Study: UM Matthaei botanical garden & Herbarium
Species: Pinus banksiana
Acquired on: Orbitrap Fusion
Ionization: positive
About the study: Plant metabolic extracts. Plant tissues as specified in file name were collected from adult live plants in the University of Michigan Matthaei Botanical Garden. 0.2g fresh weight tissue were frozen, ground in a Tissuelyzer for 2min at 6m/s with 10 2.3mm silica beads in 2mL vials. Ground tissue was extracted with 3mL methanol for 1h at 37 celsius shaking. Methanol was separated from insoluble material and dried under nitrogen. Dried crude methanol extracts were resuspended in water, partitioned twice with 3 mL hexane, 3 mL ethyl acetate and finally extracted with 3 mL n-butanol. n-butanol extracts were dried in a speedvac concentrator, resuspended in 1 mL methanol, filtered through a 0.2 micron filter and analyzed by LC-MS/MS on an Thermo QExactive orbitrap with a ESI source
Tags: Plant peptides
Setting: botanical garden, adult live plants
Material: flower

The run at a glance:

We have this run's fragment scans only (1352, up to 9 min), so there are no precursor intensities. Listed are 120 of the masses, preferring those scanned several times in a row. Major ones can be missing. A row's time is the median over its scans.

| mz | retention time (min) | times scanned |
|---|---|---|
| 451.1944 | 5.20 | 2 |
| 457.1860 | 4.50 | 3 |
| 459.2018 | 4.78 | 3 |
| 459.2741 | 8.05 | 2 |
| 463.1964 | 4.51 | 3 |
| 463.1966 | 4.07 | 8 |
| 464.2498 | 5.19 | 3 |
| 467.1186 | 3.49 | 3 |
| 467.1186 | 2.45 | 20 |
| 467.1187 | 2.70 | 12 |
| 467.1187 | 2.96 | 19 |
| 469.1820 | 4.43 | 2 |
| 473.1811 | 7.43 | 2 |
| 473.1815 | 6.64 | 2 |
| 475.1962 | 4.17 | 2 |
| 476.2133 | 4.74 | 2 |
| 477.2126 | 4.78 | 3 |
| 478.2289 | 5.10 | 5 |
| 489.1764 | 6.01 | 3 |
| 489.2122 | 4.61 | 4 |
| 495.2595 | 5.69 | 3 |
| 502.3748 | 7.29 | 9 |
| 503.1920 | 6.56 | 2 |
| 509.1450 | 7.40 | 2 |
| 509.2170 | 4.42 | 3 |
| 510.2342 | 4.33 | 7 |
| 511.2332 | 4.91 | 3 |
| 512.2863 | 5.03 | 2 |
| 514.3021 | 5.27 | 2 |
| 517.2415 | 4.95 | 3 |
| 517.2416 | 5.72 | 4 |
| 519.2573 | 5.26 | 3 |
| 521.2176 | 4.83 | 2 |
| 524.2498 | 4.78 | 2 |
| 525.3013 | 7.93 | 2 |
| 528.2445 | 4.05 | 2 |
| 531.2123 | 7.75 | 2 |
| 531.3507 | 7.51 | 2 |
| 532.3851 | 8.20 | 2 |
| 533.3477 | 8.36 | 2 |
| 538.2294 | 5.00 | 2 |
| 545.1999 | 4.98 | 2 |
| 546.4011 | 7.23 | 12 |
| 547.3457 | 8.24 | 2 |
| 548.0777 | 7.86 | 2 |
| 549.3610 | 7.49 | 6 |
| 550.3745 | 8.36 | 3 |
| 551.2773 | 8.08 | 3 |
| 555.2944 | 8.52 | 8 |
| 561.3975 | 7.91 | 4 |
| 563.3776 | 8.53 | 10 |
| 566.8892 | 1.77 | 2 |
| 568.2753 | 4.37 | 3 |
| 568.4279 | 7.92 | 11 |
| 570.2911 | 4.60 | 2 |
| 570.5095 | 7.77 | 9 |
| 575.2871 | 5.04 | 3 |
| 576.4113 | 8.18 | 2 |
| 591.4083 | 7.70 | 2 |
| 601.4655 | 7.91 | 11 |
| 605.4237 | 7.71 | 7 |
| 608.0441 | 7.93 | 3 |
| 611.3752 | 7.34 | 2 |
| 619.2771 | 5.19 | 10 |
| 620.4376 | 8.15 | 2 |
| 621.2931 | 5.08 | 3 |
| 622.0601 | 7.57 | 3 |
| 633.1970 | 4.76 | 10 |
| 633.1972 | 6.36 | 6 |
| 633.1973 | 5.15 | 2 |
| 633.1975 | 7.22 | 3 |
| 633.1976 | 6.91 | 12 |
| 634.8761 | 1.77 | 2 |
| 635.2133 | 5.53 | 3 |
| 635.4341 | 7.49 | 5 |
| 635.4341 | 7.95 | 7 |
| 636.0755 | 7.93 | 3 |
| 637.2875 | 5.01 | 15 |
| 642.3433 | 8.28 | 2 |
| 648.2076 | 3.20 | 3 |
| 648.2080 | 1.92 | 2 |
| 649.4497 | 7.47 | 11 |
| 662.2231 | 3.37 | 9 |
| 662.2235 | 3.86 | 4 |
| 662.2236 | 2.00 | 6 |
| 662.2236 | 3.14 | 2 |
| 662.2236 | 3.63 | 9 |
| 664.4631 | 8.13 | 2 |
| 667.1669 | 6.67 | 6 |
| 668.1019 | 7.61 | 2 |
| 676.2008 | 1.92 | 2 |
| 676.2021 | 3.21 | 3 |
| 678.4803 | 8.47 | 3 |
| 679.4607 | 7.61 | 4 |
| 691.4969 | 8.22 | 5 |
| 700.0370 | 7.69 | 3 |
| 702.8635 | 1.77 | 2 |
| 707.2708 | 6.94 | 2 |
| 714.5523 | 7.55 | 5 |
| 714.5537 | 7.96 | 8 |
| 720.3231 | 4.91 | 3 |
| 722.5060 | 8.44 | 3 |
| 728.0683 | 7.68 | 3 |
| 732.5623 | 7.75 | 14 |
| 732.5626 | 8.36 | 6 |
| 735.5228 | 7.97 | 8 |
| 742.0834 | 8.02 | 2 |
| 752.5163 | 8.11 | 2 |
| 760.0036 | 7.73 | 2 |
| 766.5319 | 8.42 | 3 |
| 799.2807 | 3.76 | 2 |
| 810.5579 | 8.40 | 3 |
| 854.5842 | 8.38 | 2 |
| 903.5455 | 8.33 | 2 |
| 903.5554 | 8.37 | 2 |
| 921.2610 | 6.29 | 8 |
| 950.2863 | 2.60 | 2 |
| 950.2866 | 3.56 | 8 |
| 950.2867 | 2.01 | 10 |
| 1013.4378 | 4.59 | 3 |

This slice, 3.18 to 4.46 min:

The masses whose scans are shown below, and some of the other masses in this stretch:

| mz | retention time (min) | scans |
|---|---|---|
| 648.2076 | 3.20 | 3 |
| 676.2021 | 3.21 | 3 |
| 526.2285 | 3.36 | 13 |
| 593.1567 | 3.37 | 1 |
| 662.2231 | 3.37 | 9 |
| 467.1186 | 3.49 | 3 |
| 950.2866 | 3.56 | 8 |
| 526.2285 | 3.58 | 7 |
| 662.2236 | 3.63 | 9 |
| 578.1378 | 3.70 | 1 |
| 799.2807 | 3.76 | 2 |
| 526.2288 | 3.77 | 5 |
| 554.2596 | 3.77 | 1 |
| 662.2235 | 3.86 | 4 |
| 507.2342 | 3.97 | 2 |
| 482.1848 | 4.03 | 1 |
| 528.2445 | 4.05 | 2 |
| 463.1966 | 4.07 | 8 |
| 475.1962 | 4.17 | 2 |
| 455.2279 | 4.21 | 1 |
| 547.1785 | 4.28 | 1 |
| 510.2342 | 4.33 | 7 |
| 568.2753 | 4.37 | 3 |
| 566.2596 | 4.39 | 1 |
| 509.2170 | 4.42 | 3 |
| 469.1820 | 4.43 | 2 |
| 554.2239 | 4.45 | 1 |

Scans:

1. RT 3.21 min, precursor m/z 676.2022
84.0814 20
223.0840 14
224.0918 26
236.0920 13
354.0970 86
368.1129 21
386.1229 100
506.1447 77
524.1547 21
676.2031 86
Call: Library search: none. Ranked ion formulas (unconfirmed): C35H34NO13+ 0.71. If right, neutral C35H33NO13, [M+H]+. Assuming C35H34NO13+: fragments: 524.1547 C27H26NO10+, 506.1447 C27H24NO9+, 386.1229 C20H20NO7+, 368.1129 C20H18NO6+, 354.0970 C19H16NO6+, 236.0920 C12H14NO4+, 224.0918 C11H14NO4+, 84.0814 C5H10N+.

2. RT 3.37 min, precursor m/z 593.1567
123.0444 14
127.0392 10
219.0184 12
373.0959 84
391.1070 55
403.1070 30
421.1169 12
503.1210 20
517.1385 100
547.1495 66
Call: Best ion formula, uncertain: C31H27O12+. What was isolated is the M+2 isotope of that ion.

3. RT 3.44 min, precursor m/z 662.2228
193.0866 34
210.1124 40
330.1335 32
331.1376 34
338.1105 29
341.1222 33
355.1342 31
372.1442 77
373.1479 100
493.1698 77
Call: Composition C35H36NO12+; not identified further.
Peak formulas, by exact mass:
- 193.0866 C11H13O3+
- 210.1124 C11H16NO3+
- 330.1335 C18H20NO5+
- 331.1376 C15H23O8+
- 338.1105 C27H14+•
- 341.1222 C16H21O8+
- 355.1342 C24H19O3+
- 372.1442 C20H22NO6+
- 373.1479 C17H25O9+
- 493.1698 C24H29O11+

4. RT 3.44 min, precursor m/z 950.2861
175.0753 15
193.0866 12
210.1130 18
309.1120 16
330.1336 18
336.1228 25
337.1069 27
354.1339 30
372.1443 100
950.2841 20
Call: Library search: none. No confident formula.

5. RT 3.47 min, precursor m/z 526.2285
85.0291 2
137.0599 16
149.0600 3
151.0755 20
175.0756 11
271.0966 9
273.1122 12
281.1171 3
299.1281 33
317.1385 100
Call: [M+NH4]+ of C25H32O11; a weak lead is 4,7'-Epoxy-3'-methoxy-4',5,9,9'-lignanetetrol 9'-glucoside, COc1cc(C2Oc3c(O)cc(CCCO)cc3C2COC2OC(CO)C(O)C(O)C2O)ccc1O or something close to it. Class: 2-arylbenzofuran flavonoids.
Peak formulas, by exact mass:
- 137.0599 C8H9O2+
- 151.0755 C9H11O2+
- 175.0756 C11H11O2+
- 271.0966 C16H15O4+
- 273.1122 C16H17O4+
- 299.1281 C18H19O4+
- 317.1385 C18H21O5+
Ranked candidates for C25H32O11 [M+NH4]+:
- 4,7'-Epoxy-3'-methoxy-4',5,9,9'-lignanetetrol 9'-glucoside, COc1cc(C2Oc3c(O)cc(CCCO)cc3C2COC2OC(CO)C(O)C(O)C2O)ccc1O (0.28)
- Massonianoside D, COc1cc(C2Oc3c(O)cc(CCCO)cc3C2CO)ccc1OC1OC(CO)C(O)C(O)C1O (0.04)
- other (0.68)

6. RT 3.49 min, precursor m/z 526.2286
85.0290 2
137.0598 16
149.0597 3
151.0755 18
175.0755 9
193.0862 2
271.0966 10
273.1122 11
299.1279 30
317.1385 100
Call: [M+NH4]+ of C25H32O11; a weak lead is 4,7'-Epoxy-3'-methoxy-4',5,9,9'-lignanetetrol 9'-glucoside, COc1cc(C2Oc3c(O)cc(CCCO)cc3C2COC2OC(CO)C(O)C(O)C2O)ccc1O or something close to it. Class: 2-arylbenzofuran flavonoids.
Peak formulas, by exact mass:
- 137.0598 C8H9O2+
- 151.0755 C9H11O2+
- 175.0755 C11H11O2+
- 271.0966 C16H15O4+
- 273.1122 C16H17O4+
- 299.1279 C18H19O4+
- 317.1385 C18H21O5+
Ranked candidates for C25H32O11 [M+NH4]+:
- 4,7'-Epoxy-3'-methoxy-4',5,9,9'-lignanetetrol 9'-glucoside, COc1cc(C2Oc3c(O)cc(CCCO)cc3C2COC2OC(CO)C(O)C(O)C2O)ccc1O (0.28)
- Massonianoside D, COc1cc(C2Oc3c(O)cc(CCCO)cc3C2CO)ccc1OC1OC(CO)C(O)C(O)C1O (0.04)
- other (0.68)

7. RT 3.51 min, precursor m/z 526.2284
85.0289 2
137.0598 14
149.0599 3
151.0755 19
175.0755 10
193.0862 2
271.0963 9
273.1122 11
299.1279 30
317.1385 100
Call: [M+NH4]+ of C25H32O11; a weak lead is 4,7'-Epoxy-3'-methoxy-4',5,9,9'-lignanetetrol 9'-glucoside, COc1cc(C2Oc3c(O)cc(CCCO)cc3C2COC2OC(CO)C(O)C(O)C2O)ccc1O or something close to it. Class: 2-arylbenzofuran flavonoids.
Peak formulas, by exact mass:
- 137.0598 C8H9O2+
- 151.0755 C9H11O2+
- 175.0755 C11H11O2+
- 271.0963 C16H15O4+
- 273.1122 C16H17O4+
- 299.1279 C18H19O4+
- 317.1385 C18H21O5+
Ranked candidates for C25H32O11 [M+NH4]+:
- 4,7'-Epoxy-3'-methoxy-4',5,9,9'-lignanetetrol 9'-glucoside, COc1cc(C2Oc3c(O)cc(CCCO)cc3C2COC2OC(CO)C(O)C(O)C2O)ccc1O (0.28)
- Massonianoside D, COc1cc(C2Oc3c(O)cc(CCCO)cc3C2CO)ccc1OC1OC(CO)C(O)C(O)C1O (0.04)
- other (0.68)

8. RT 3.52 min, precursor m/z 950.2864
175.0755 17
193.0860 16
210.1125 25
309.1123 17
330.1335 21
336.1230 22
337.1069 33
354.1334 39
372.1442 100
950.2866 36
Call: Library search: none. No confident formula.

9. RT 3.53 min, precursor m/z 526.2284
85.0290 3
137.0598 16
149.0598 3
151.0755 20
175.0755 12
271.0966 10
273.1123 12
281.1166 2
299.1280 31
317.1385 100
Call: [M+NH4]+ of C25H32O11; a weak lead is 4,7'-Epoxy-3'-methoxy-4',5,9,9'-lignanetetrol 9'-glucoside, COc1cc(C2Oc3c(O)cc(CCCO)cc3C2COC2OC(CO)C(O)C(O)C2O)ccc1O or something close to it. Class: 2-arylbenzofuran flavonoids.
Peak formulas, by exact mass:
- 137.0598 C8H9O2+
- 151.0755 C9H11O2+
- 175.0755 C11H11O2+
- 271.0966 C16H15O4+
- 273.1123 C16H17O4+
- 299.1280 C18H19O4+
- 317.1385 C18H21O5+
Ranked candidates for C25H32O11 [M+NH4]+:
- 4,7'-Epoxy-3'-methoxy-4',5,9,9'-lignanetetrol 9'-glucoside, COc1cc(C2Oc3c(O)cc(CCCO)cc3C2COC2OC(CO)C(O)C(O)C2O)ccc1O (0.28)
- Massonianoside D, COc1cc(C2Oc3c(O)cc(CCCO)cc3C2CO)ccc1OC1OC(CO)C(O)C(O)C1O (0.04)
- other (0.68)

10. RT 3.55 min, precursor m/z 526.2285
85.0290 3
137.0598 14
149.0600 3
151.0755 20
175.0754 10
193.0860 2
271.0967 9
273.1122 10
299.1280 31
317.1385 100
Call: [M+NH4]+ of C25H32O11; a weak lead is 4,7'-Epoxy-3'-methoxy-4',5,9,9'-lignanetetrol 9'-glucoside, COc1cc(C2Oc3c(O)cc(CCCO)cc3C2COC2OC(CO)C(O)C(O)C2O)ccc1O or something close to it. Class: 2-arylbenzofuran flavonoids.
Peak formulas, by exact mass:
- 137.0598 C8H9O2+
- 151.0755 C9H11O2+
- 175.0754 C11H11O2+
- 271.0967 C16H15O4+
- 273.1122 C16H17O4+
- 299.1280 C18H19O4+
- 317.1385 C18H21O5+
Ranked candidates for C25H32O11 [M+NH4]+:
- 4,7'-Epoxy-3'-methoxy-4',5,9,9'-lignanetetrol 9'-glucoside, COc1cc(C2Oc3c(O)cc(CCCO)cc3C2COC2OC(CO)C(O)C(O)C2O)ccc1O (0.28)
- Massonianoside D, COc1cc(C2Oc3c(O)cc(CCCO)cc3C2CO)ccc1OC1OC(CO)C(O)C(O)C1O (0.04)
- other (0.68)

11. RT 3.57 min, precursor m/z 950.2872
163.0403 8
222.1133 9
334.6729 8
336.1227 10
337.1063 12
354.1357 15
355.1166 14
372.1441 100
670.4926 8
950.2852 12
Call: Best ion formula, uncertain: C41H53NNaO23+. Another ion of the same compound would help confirm this.
Peak formulas, by exact mass:
- 222.1133 C12H16NO3+
- 950.2852 C41H53NNaO23+ (precursor)

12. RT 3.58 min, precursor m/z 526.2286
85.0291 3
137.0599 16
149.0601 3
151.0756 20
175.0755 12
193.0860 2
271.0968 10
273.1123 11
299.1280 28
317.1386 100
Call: [M+NH4]+ of C25H32O11; a weak lead is 4,7'-Epoxy-3'-methoxy-4',5,9,9'-lignanetetrol 9'-glucoside, COc1cc(C2Oc3c(O)cc(CCCO)cc3C2COC2OC(CO)C(O)C(O)C2O)ccc1O or something close to it. Class: 2-arylbenzofuran flavonoids.
Peak formulas, by exact mass:
- 137.0599 C8H9O2+
- 151.0756 C9H11O2+
- 175.0755 C11H11O2+
- 271.0968 C16H15O4+
- 273.1123 C16H17O4+
- 299.1280 C18H19O4+
- 317.1386 C18H21O5+
Ranked candidates for C25H32O11 [M+NH4]+:
- 4,7'-Epoxy-3'-methoxy-4',5,9,9'-lignanetetrol 9'-glucoside, COc1cc(C2Oc3c(O)cc(CCCO)cc3C2COC2OC(CO)C(O)C(O)C2O)ccc1O (0.28)
- Massonianoside D, COc1cc(C2Oc3c(O)cc(CCCO)cc3C2CO)ccc1OC1OC(CO)C(O)C(O)C1O (0.04)
- other (0.68)

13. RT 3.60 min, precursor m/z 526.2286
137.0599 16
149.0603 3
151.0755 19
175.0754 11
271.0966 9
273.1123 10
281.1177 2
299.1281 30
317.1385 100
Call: [M+NH4]+ of C25H32O11; a weak lead is 4,7'-Epoxy-3'-methoxy-4',5,9,9'-lignanetetrol 9'-glucoside, COc1cc(C2Oc3c(O)cc(CCCO)cc3C2COC2OC(CO)C(O)C(O)C2O)ccc1O or something close to it. Class: 2-arylbenzofuran flavonoids.
Peak formulas, by exact mass:
- 137.0599 C8H9O2+
- 151.0755 C9H11O2+
- 175.0754 C11H11O2+
- 271.0966 C16H15O4+
- 273.1123 C16H17O4+
- 299.1281 C18H19O4+
- 317.1385 C18H21O5+
Ranked candidates for C25H32O11 [M+NH4]+:
- 4,7'-Epoxy-3'-methoxy-4',5,9,9'-lignanetetrol 9'-glucoside, COc1cc(C2Oc3c(O)cc(CCCO)cc3C2COC2OC(CO)C(O)C(O)C2O)ccc1O (0.28)
- Massonianoside D, COc1cc(C2Oc3c(O)cc(CCCO)cc3C2CO)ccc1OC1OC(CO)C(O)C(O)C1O (0.04)
- other (0.68)

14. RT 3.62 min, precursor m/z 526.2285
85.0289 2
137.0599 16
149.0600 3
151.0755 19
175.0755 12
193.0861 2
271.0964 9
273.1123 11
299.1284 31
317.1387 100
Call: [M+NH4]+ of C25H32O11; a weak lead is 4,7'-Epoxy-3'-methoxy-4',5,9,9'-lignanetetrol 9'-glucoside, COc1cc(C2Oc3c(O)cc(CCCO)cc3C2COC2OC(CO)C(O)C(O)C2O)ccc1O or something close to it. Class: 2-arylbenzofuran flavonoids.
Peak formulas, by exact mass:
- 137.0599 C8H9O2+
- 151.0755 C9H11O2+
- 175.0755 C11H11O2+
- 271.0964 C16H15O4+
- 273.1123 C16H17O4+
- 299.1284 C18H19O4+
- 317.1387 C18H21O5+
Ranked candidates for C25H32O11 [M+NH4]+:
- 4,7'-Epoxy-3'-methoxy-4',5,9,9'-lignanetetrol 9'-glucoside, COc1cc(C2Oc3c(O)cc(CCCO)cc3C2COC2OC(CO)C(O)C(O)C2O)ccc1O (0.28)
- Massonianoside D, COc1cc(C2Oc3c(O)cc(CCCO)cc3C2CO)ccc1OC1OC(CO)C(O)C(O)C1O (0.04)
- other (0.68)

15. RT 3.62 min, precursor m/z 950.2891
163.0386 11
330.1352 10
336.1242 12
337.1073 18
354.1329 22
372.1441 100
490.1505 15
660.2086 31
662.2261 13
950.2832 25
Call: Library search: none. No confident formula.

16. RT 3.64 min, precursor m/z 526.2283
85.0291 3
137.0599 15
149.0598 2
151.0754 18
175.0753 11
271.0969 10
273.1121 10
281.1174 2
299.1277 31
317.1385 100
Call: [M+NH4]+ of C25H32O11; a weak lead is 4,7'-Epoxy-3'-methoxy-4',5,9,9'-lignanetetrol 9'-glucoside, COc1cc(C2Oc3c(O)cc(CCCO)cc3C2COC2OC(CO)C(O)C(O)C2O)ccc1O or something close to it. Class: 2-arylbenzofuran flavonoids.
Peak formulas, by exact mass:
- 137.0599 C8H9O2+
- 151.0754 C9H11O2+
- 175.0753 C11H11O2+
- 271.0969 C16H15O4+
- 273.1121 C16H17O4+
- 299.1277 C18H19O4+
- 317.1385 C18H21O5+
Ranked candidates for C25H32O11 [M+NH4]+:
- 4,7'-Epoxy-3'-methoxy-4',5,9,9'-lignanetetrol 9'-glucoside, COc1cc(C2Oc3c(O)cc(CCCO)cc3C2COC2OC(CO)C(O)C(O)C2O)ccc1O (0.28)
- Massonianoside D, COc1cc(C2Oc3c(O)cc(CCCO)cc3C2CO)ccc1OC1OC(CO)C(O)C(O)C1O (0.04)
- other (0.68)

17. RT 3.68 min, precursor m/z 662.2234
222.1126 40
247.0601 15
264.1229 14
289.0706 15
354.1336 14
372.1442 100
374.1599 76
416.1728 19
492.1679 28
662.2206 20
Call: C35H36NO12+; most likely C35H35NO12 as [M+H]+. No structure assigned. This scan alone may not settle the call.
Peak formulas, by exact mass:
- 222.1126 C12H16NO3+
- 247.0601 C13H11O5+
- 264.1229 C14H18NO4+
- 289.0706 C15H13O6+
- 354.1336 C20H20NO5+
- 372.1442 C20H22NO6+
- 374.1599 C20H24NO6+
- 416.1728 C22H26NO7+
- 492.1679 C27H26NO8+
- 662.2206 C35H36NO12+ (precursor)

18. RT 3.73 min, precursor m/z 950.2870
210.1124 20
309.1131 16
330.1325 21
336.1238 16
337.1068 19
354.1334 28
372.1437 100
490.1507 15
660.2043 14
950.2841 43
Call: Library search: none. No confident formula.

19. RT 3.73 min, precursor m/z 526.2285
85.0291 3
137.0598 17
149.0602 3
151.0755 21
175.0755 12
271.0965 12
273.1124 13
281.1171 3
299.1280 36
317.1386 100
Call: [M+NH4]+ of C25H32O11; a weak lead is 4,7'-Epoxy-3'-methoxy-4',5,9,9'-lignanetetrol 9'-glucoside, COc1cc(C2Oc3c(O)cc(CCCO)cc3C2COC2OC(CO)C(O)C(O)C2O)ccc1O or something close to it. Class: 2-arylbenzofuran flavonoids.
Peak formulas, by exact mass:
- 137.0598 C8H9O2+
- 151.0755 C9H11O2+
- 175.0755 C11H11O2+
- 271.0965 C16H15O4+
- 273.1124 C16H17O4+
- 299.1280 C18H19O4+
- 317.1386 C18H21O5+
Ranked candidates for C25H32O11 [M+NH4]+:
- 4,7'-Epoxy-3'-methoxy-4',5,9,9'-lignanetetrol 9'-glucoside, COc1cc(C2Oc3c(O)cc(CCCO)cc3C2COC2OC(CO)C(O)C(O)C2O)ccc1O (0.28)
- Massonianoside D, COc1cc(C2Oc3c(O)cc(CCCO)cc3C2CO)ccc1OC1OC(CO)C(O)C(O)C1O (0.04)
- other (0.68)

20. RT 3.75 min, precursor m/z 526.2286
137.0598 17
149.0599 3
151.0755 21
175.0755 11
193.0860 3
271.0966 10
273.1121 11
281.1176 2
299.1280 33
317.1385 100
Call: [M+NH4]+ of C25H32O11; a weak lead is 4,7'-Epoxy-3'-methoxy-4',5,9,9'-lignanetetrol 9'-glucoside, COc1cc(C2Oc3c(O)cc(CCCO)cc3C2COC2OC(CO)C(O)C(O)C2O)ccc1O or something close to it. Class: 2-arylbenzofuran flavonoids.
Peak formulas, by exact mass:
- 137.0598 C8H9O2+
- 151.0755 C9H11O2+
- 175.0755 C11H11O2+
- 271.0966 C16H15O4+
- 273.1121 C16H17O4+
- 299.1280 C18H19O4+
- 317.1385 C18H21O5+
Ranked candidates for C25H32O11 [M+NH4]+:
- 4,7'-Epoxy-3'-methoxy-4',5,9,9'-lignanetetrol 9'-glucoside, COc1cc(C2Oc3c(O)cc(CCCO)cc3C2COC2OC(CO)C(O)C(O)C2O)ccc1O (0.28)
- Massonianoside D, COc1cc(C2Oc3c(O)cc(CCCO)cc3C2CO)ccc1OC1OC(CO)C(O)C(O)C1O (0.04)
- other (0.68)

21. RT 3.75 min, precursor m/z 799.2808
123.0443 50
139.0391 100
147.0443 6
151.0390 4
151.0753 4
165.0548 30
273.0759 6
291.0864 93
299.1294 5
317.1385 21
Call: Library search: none. No confident formula. Fragments with one fitting formula: 139.0391 C7H7O3+, 123.0443 C7H7O2+.

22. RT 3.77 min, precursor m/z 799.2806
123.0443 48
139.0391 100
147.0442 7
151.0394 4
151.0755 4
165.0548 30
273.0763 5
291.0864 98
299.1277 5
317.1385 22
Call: Best ion formula, uncertain: C38H48NaO17+. Another ion of the same compound would help confirm this.
Peak formulas, by exact mass:
- 123.0443 C7H7O2+
- 139.0391 C7H7O3+
- 147.0442 C9H7O2+
- 165.0548 C9H9O3+
- 273.0763 C15H13O5+
- 291.0864 C15H15O6+
- 299.1277 C18H19O4+
- 317.1385 C18H21O5+

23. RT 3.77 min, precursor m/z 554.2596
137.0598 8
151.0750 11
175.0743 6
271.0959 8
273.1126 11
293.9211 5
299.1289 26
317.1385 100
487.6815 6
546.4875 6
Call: Composition C27H40NO11+; not identified further.
Peak formulas, by exact mass:
- 137.0598 C8H9O2+
- 151.0750 C9H11O2+
- 271.0959 C16H15O4+
- 273.1126 C16H17O4+
- 299.1289 C18H19O4+
- 317.1385 C18H21O5+

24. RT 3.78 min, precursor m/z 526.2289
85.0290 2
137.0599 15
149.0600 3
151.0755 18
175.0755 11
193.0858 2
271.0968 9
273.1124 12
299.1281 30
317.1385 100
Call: [M+NH4]+ of C25H32O11; a weak lead is 4,7'-Epoxy-3'-methoxy-4',5,9,9'-lignanetetrol 9'-glucoside, COc1cc(C2Oc3c(O)cc(CCCO)cc3C2COC2OC(CO)C(O)C(O)C2O)ccc1O or something close to it. Class: 2-arylbenzofuran flavonoids.
Peak formulas, by exact mass:
- 137.0599 C8H9O2+
- 151.0755 C9H11O2+
- 175.0755 C11H11O2+
- 271.0968 C16H15O4+
- 273.1124 C16H17O4+
- 299.1281 C18H19O4+
- 317.1385 C18H21O5+
Ranked candidates for C25H32O11 [M+NH4]+:
- 4,7'-Epoxy-3'-methoxy-4',5,9,9'-lignanetetrol 9'-glucoside, COc1cc(C2Oc3c(O)cc(CCCO)cc3C2COC2OC(CO)C(O)C(O)C2O)ccc1O (0.28)
- Massonianoside D, COc1cc(C2Oc3c(O)cc(CCCO)cc3C2CO)ccc1OC1OC(CO)C(O)C(O)C1O (0.04)
- other (0.68)

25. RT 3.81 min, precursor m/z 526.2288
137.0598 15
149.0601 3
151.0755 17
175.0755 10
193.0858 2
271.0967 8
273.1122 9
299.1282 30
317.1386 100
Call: [M+NH4]+ of C25H32O11; a weak lead is 4,7'-Epoxy-3'-methoxy-4',5,9,9'-lignanetetrol 9'-glucoside, COc1cc(C2Oc3c(O)cc(CCCO)cc3C2COC2OC(CO)C(O)C(O)C2O)ccc1O or something close to it. Class: 2-arylbenzofuran flavonoids.
Peak formulas, by exact mass:
- 137.0598 C8H9O2+
- 151.0755 C9H11O2+
- 175.0755 C11H11O2+
- 271.0967 C16H15O4+
- 273.1122 C16H17O4+
- 299.1282 C18H19O4+
- 317.1386 C18H21O5+
Ranked candidates for C25H32O11 [M+NH4]+:
- 4,7'-Epoxy-3'-methoxy-4',5,9,9'-lignanetetrol 9'-glucoside, COc1cc(C2Oc3c(O)cc(CCCO)cc3C2COC2OC(CO)C(O)C(O)C2O)ccc1O (0.28)
- Massonianoside D, COc1cc(C2Oc3c(O)cc(CCCO)cc3C2CO)ccc1OC1OC(CO)C(O)C(O)C1O (0.04)
- other (0.68)

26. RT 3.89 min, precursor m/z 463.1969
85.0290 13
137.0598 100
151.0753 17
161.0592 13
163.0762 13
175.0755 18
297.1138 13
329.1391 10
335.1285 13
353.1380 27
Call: Best ion formula, uncertain: C24H31O9+.
Peak formulas, by exact mass:
- 85.0290 C4H5O2+
- 137.0598 C8H9O2+
- 151.0753 C9H11O2+
- 161.0592 C10H9O2+
- 163.0762 C10H11O2+
- 175.0755 C11H11O2+
- 297.1138 C18H17O4+
- 329.1391 C19H21O5+
- 335.1285 C21H19O4+
- 353.1380 C21H21O5+

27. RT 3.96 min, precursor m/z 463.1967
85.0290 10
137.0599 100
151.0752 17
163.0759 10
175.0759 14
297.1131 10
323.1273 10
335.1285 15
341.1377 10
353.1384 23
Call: Best ion formula, uncertain: C24H31O9+.
Peak formulas, by exact mass:
- 85.0290 C4H5O2+
- 137.0599 C8H9O2+
- 151.0752 C9H11O2+
- 163.0759 C10H11O2+
- 175.0759 C11H11O2+
- 297.1131 C18H17O4+
- 335.1285 C21H19O4+
- 341.1377 C20H21O5+
- 353.1384 C21H21O5+

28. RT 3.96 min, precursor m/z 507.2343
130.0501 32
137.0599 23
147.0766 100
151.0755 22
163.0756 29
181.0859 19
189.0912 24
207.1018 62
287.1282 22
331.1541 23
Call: Best ion formula, uncertain: C25H35N2O9+. Another ion of the same compound would help confirm this.
Peak formulas, by exact mass:
- 130.0501 C5H8NO3+
- 137.0599 C8H9O2+
- 147.0766 C5H11N2O3+
- 151.0755 C9H11O2+
- 163.0756 C10H11O2+
- 181.0859 C10H13O3+
- 189.0912 C12H13O2+
- 207.1018 C12H15O3+
- 287.1282 C17H19O4+
- 331.1541 C19H23O5+

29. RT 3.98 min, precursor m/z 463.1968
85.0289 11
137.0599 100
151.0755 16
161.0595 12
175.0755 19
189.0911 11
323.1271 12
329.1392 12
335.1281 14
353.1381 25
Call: Best ion formula, uncertain: C24H31O9+.
Peak formulas, by exact mass:
- 85.0289 C4H5O2+
- 137.0599 C8H9O2+
- 151.0755 C9H11O2+
- 161.0595 C10H9O2+
- 175.0755 C11H11O2+
- 189.0911 C12H13O2+
- 329.1392 C19H21O5+
- 335.1281 C21H19O4+
- 353.1381 C21H21O5+

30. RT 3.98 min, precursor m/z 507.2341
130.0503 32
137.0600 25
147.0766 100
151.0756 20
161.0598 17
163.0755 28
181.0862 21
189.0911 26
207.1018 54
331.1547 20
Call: Best ion formula, uncertain: C25H35N2O9+. Another ion of the same compound would help confirm this.
Peak formulas, by exact mass:
- 130.0503 C5H8NO3+
- 137.0600 C8H9O2+
- 147.0766 C5H11N2O3+
- 151.0756 C9H11O2+
- 161.0598 C10H9O2+
- 163.0755 C10H11O2+
- 181.0862 C10H13O3+
- 189.0911 C12H13O2+
- 207.1018 C12H15O3+
- 331.1547 C19H23O5+

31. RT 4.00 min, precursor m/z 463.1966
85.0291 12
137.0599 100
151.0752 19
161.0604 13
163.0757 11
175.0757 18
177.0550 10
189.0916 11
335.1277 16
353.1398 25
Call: Best ion formula, uncertain: C24H31O9+.
Peak formulas, by exact mass:
- 85.0291 C4H5O2+
- 137.0599 C8H9O2+
- 151.0752 C9H11O2+
- 161.0604 C10H9O2+
- 163.0757 C10H11O2+
- 175.0757 C11H11O2+
- 177.0550 C10H9O3+
- 189.0916 C12H13O2+
- 335.1277 C21H19O4+
- 353.1398 C21H21O5+

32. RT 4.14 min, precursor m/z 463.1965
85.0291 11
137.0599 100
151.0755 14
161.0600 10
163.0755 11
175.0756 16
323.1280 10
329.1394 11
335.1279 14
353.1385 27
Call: Best ion formula, uncertain: C24H31O9+.
Peak formulas, by exact mass:
- 85.0291 C4H5O2+
- 137.0599 C8H9O2+
- 151.0755 C9H11O2+
- 161.0600 C10H9O2+
- 163.0755 C10H11O2+
- 175.0756 C11H11O2+
- 329.1394 C19H21O5+
- 335.1279 C21H19O4+
- 353.1385 C21H21O5+

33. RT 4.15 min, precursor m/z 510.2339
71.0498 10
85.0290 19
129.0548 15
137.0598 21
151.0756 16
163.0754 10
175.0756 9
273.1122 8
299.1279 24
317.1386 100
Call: [M+NH4]+ of C25H32O10. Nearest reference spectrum Massonianoside B, COc1cc(C2Oc3c(O)cc(CCCO)cc3C2CO)ccc1OC1OC(C)C(O)C(O)C1O; the fit is partial, so an isomer is as likely. Compound class: Phenylpropanoids and polyketides > 2-arylbenzofuran flavonoids.
Peak formulas, by exact mass:
- 71.0498 C4H7O+
- 85.0290 C4H5O2+
- 129.0548 C6H9O3+
- 137.0598 C8H9O2+
- 151.0756 C9H11O2+
- 163.0754 C10H11O2+
- 175.0756 C11H11O2+
- 273.1122 C16H17O4+
- 299.1279 C18H19O4+
- 317.1386 C18H21O5+

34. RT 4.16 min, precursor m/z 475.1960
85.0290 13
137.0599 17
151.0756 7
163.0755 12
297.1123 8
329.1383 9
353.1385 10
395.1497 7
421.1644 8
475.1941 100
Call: Best ion formula, uncertain: C25H31O9+.
Peak formulas, by exact mass:
- 85.0290 C4H5O2+
- 137.0599 C8H9O2+
- 151.0756 C9H11O2+
- 163.0755 C10H11O2+
- 297.1123 C18H17O4+
- 329.1383 C19H21O5+
- 353.1385 C21H21O5+
- 395.1497 C23H23O6+
- 421.1644 C25H25O6+ (3 H2O lost)
- 475.1941 C25H31O9+ (precursor)

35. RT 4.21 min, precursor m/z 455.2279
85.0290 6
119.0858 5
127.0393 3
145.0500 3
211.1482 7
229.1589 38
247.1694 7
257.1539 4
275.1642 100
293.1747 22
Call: C23H35O9+; most likely C23H34O9 as [M+H]+. No structure assigned.
Peak formulas, by exact mass:
- 85.0290 C4H5O2+
- 119.0858 C9H11+
- 211.1482 C16H19+
- 229.1589 C16H21O+
- 247.1694 C16H23O2+
- 275.1642 C17H23O3+
- 293.1747 C17H25O4+

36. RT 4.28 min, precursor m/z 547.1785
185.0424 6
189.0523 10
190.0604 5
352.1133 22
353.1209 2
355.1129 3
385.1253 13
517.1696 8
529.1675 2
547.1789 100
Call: C25H32NaO12+; most likely C25H32O12 as [M+Na]+. No structure assigned.
Peak formulas, by exact mass:
- 185.0424 C6H10NaO5+
- 189.0523 C9H10NaO3+
- 190.0604 C9H11NaO3+•
- 352.1133 C15H21NaO8+•
- 353.1209 C15H22NaO8+
- 385.1253 C19H22NaO7+
- 517.1696 C24H30NaO11+ (CH2O lost)
- 529.1675 C25H30NaO11+ (H2O lost)
- 547.1789 C25H32NaO12+ (precursor)
Ranked candidates for C25H32O12 [M+Na]+:
- COc1cc(C(=O)C(CO)Oc2ccc(CCCO)cc2OC2OC(CO)C(O)C(O)C2O)ccc1O (in silico) (0.17)
- other (0.83)

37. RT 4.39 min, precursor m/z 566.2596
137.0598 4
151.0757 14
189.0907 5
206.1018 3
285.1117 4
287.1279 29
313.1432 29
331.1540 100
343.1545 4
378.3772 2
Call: C28H40NO11+; most likely C28H36O11 as [M+NH4]+. No structure assigned. Class: 2-arylbenzofuran flavonoids.
Peak formulas, by exact mass:
- 151.0757 C9H11O2+
- 189.0907 C12H13O2+
- 285.1117 C17H17O4+
- 287.1279 C17H19O4+
- 313.1432 C19H21O4+
- 331.1540 C19H23O5+
Ranked candidates for C28H36O11 [M+NH4]+:
- COc1cc(C2Oc3c(OC)cc(CCCO)cc3C2COC2OC(C)C(O)C(OC(C)=O)C2O)ccc1O (in silico) (0.11)
- other (0.89)

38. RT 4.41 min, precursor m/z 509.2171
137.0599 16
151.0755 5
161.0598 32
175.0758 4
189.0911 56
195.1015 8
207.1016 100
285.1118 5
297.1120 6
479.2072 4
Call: C29H33O8+; most likely C29H32O8 as [M+H]+. No structure assigned.
Peak formulas, by exact mass:
- 137.0599 C8H9O2+
- 151.0755 C9H11O2+
- 161.0598 C10H9O2+
- 175.0758 C11H11O2+
- 189.0911 C12H13O2+
- 195.1015 C11H15O3+
- 207.1016 C12H15O3+
- 285.1118 C17H17O4+
- 297.1120 C18H17O4+
- 479.2072 C28H31O7+ (CH2O lost)

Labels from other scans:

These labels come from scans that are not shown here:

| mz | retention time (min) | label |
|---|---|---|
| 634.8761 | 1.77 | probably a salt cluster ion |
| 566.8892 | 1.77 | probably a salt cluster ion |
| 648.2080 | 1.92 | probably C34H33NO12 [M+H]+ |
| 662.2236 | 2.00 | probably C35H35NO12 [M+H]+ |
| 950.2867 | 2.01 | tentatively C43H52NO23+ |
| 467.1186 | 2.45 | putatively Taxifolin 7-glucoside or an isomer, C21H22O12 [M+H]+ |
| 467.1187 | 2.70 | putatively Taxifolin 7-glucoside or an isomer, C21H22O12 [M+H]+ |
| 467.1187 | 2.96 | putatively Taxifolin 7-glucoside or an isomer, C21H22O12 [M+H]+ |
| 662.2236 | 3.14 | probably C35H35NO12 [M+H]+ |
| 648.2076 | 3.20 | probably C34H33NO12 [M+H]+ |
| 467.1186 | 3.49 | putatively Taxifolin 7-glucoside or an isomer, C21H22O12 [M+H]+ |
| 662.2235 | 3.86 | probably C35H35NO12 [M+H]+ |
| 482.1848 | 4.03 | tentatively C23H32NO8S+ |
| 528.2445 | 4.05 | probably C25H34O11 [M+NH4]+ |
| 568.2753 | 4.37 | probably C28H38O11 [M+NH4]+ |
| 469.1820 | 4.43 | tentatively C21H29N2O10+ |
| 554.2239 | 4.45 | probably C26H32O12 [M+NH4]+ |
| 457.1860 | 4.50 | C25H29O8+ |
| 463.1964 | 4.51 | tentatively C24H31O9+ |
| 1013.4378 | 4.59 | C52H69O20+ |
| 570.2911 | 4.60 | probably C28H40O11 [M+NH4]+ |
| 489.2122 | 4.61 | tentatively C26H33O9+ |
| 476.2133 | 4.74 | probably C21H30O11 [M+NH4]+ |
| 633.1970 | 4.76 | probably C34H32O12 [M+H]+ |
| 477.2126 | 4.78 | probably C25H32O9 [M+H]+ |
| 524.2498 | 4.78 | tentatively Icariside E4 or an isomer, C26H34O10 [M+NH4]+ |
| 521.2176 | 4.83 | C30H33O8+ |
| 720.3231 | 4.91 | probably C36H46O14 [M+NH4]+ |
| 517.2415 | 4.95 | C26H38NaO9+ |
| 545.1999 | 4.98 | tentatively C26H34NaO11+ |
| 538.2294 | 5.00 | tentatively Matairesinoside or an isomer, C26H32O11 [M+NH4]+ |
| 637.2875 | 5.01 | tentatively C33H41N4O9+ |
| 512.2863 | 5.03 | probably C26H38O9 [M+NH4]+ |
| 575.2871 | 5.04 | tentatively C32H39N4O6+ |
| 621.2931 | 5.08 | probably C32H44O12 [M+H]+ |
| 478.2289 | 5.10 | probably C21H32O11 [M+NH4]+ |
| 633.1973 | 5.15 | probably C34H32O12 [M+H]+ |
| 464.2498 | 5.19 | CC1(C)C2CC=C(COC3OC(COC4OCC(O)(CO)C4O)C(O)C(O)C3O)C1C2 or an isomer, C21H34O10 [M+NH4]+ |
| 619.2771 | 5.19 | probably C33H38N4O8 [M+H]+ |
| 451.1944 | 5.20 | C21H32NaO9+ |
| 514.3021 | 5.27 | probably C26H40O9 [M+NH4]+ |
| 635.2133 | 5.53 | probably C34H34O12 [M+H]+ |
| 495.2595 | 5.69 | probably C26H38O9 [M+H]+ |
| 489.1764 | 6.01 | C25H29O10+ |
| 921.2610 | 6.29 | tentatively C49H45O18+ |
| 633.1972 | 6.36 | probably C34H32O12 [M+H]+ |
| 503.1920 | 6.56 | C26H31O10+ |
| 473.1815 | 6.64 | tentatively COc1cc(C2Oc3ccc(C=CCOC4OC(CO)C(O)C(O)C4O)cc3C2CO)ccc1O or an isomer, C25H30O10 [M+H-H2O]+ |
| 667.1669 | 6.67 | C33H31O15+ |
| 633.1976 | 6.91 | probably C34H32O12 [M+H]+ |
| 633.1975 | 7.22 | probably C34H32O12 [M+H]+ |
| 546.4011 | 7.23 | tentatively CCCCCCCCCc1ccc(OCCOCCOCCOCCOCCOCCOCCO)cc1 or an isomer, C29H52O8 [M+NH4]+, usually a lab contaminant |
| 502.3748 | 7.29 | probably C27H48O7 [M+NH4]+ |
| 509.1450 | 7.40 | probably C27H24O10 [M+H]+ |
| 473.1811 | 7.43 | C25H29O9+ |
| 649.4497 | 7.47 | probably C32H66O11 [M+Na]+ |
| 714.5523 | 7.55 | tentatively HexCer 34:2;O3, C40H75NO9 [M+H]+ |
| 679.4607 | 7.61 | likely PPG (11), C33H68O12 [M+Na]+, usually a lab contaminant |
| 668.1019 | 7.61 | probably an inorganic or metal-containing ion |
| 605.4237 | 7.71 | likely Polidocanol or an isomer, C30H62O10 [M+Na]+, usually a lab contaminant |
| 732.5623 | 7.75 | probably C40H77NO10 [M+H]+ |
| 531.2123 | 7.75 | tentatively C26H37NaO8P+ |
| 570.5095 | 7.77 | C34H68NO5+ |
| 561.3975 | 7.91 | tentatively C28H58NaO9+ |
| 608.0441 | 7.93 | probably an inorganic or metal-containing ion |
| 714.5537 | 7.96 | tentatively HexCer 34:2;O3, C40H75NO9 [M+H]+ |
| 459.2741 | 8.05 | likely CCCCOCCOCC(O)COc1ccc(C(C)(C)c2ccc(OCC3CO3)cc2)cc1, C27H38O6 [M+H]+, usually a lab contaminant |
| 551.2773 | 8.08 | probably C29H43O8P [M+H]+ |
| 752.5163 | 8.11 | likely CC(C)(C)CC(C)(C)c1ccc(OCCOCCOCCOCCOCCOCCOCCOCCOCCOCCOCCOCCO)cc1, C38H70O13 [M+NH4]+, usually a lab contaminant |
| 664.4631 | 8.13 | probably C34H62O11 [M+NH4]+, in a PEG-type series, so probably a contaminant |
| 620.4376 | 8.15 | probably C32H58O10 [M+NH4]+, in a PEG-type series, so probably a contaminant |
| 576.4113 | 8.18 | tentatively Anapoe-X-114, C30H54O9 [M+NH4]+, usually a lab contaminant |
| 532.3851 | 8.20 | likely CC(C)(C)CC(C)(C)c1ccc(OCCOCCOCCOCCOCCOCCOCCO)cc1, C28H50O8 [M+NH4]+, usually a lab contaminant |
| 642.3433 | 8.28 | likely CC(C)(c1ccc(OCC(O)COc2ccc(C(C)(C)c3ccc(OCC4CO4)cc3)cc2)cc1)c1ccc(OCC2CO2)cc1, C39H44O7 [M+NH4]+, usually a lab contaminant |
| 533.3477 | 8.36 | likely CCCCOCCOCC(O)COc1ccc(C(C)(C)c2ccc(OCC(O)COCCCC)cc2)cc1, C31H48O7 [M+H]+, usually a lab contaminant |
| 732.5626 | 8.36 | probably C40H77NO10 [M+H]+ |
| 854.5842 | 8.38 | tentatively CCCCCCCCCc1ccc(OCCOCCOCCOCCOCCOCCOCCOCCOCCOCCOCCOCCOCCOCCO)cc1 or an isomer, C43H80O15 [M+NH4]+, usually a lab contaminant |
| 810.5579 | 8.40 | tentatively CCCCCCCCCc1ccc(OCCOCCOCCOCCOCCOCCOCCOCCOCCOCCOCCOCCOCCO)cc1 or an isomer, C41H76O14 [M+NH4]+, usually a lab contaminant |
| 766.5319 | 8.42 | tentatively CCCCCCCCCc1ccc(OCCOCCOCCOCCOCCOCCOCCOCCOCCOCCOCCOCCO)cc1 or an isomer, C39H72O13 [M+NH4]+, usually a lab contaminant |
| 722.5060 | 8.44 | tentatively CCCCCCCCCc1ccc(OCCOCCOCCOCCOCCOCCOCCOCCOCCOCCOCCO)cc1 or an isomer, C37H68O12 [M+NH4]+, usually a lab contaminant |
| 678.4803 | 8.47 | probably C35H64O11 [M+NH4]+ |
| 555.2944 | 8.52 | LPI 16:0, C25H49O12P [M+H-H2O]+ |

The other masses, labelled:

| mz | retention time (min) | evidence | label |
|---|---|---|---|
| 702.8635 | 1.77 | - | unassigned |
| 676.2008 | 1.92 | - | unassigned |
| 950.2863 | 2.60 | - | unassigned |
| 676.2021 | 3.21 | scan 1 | unassigned |
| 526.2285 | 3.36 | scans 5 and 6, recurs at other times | tentatively 4,7'-Epoxy-3'-methoxy-4',5,9,9'-lignanetetrol 9'-glucoside or an isomer, C25H32O11 [M+NH4]+ (perhaps background, or a peak's tail) |
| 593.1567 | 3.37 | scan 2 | perhaps an isotope peak of C31H27O12+ |
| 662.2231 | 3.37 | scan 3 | C35H36NO12+ |
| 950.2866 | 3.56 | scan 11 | tentatively C41H53NNaO23+ |
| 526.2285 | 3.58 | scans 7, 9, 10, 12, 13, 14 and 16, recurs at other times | tentatively 4,7'-Epoxy-3'-methoxy-4',5,9,9'-lignanetetrol 9'-glucoside or an isomer, C25H32O11 [M+NH4]+ (perhaps background, or a peak's tail) |
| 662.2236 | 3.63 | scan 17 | probably C35H35NO12 [M+H]+ |
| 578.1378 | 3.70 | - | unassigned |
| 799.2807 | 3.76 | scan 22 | tentatively C38H48NaO17+ |
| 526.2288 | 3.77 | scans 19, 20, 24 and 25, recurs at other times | tentatively 4,7'-Epoxy-3'-methoxy-4',5,9,9'-lignanetetrol 9'-glucoside or an isomer, C25H32O11 [M+NH4]+ (perhaps background, or a peak's tail) |
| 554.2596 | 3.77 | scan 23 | C27H40NO11+ |
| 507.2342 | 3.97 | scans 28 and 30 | tentatively C25H35N2O9+ |
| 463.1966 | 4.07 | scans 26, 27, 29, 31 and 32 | tentatively C24H31O9+ |
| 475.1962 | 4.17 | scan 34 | tentatively C25H31O9+ |
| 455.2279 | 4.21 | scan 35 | probably C23H34O9 [M+H]+ |
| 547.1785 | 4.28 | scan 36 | probably C25H32O12 [M+Na]+ |
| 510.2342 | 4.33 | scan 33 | tentatively Massonianoside B or an isomer, C25H32O10 [M+NH4]+ |
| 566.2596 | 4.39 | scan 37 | probably C28H36O11 [M+NH4]+ |
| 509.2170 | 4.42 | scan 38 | probably C29H32O8 [M+H]+ |
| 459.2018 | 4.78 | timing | probably [M+H-H2O]+ of the molecule that gives 477.2126 (C25H32O9) |
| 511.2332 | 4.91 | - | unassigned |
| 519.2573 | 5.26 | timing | probably [M+Na]+ of the molecule that gives 514.3021 (C26H40O9) |
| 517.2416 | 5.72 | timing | probably [M+Na]+ of the molecule that gives 495.2595 (C26H38O9) |
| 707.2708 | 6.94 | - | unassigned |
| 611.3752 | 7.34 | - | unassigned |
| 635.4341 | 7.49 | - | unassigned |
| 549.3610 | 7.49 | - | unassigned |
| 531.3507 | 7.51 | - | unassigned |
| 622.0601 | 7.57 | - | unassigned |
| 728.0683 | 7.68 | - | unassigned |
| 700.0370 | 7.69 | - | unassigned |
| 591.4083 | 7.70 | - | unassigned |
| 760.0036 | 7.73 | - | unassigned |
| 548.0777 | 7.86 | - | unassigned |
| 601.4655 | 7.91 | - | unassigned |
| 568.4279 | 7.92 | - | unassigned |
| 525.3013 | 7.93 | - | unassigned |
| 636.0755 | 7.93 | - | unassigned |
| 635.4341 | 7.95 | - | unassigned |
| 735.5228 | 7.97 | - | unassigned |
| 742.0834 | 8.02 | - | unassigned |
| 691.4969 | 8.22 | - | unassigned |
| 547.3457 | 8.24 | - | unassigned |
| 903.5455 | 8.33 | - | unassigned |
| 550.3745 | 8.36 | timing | probably [M+NH4]+ of the molecule that gives 533.3477 (C31H48O7), usually a lab contaminant |
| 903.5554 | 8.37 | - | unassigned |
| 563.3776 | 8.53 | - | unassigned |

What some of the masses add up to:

- At 4.78 min, 2 masses probably come from one molecule, C25H32O9: 477.2126 [M+H]+ and 459.2018 [M+H-H2O]+.
- At 5.27 min, 2 masses probably come from one molecule, C26H40O9: 514.3021 [M+NH4]+ and 519.2573 [M+Na]+.
- At 5.69 min, 2 masses probably come from one molecule, C26H38O9: 495.2595 [M+H]+ and 517.2416 [M+Na]+.
- At 8.36 min, 2 masses probably come from one molecule, likely CCCCOCCOCC(O)COc1ccc(C(C)(C)c2ccc(OCC(O)COCCCC)cc2)cc1 (C31H48O7), usually a lab contaminant: 533.3477 [M+H]+ and 550.3745 [M+NH4]+.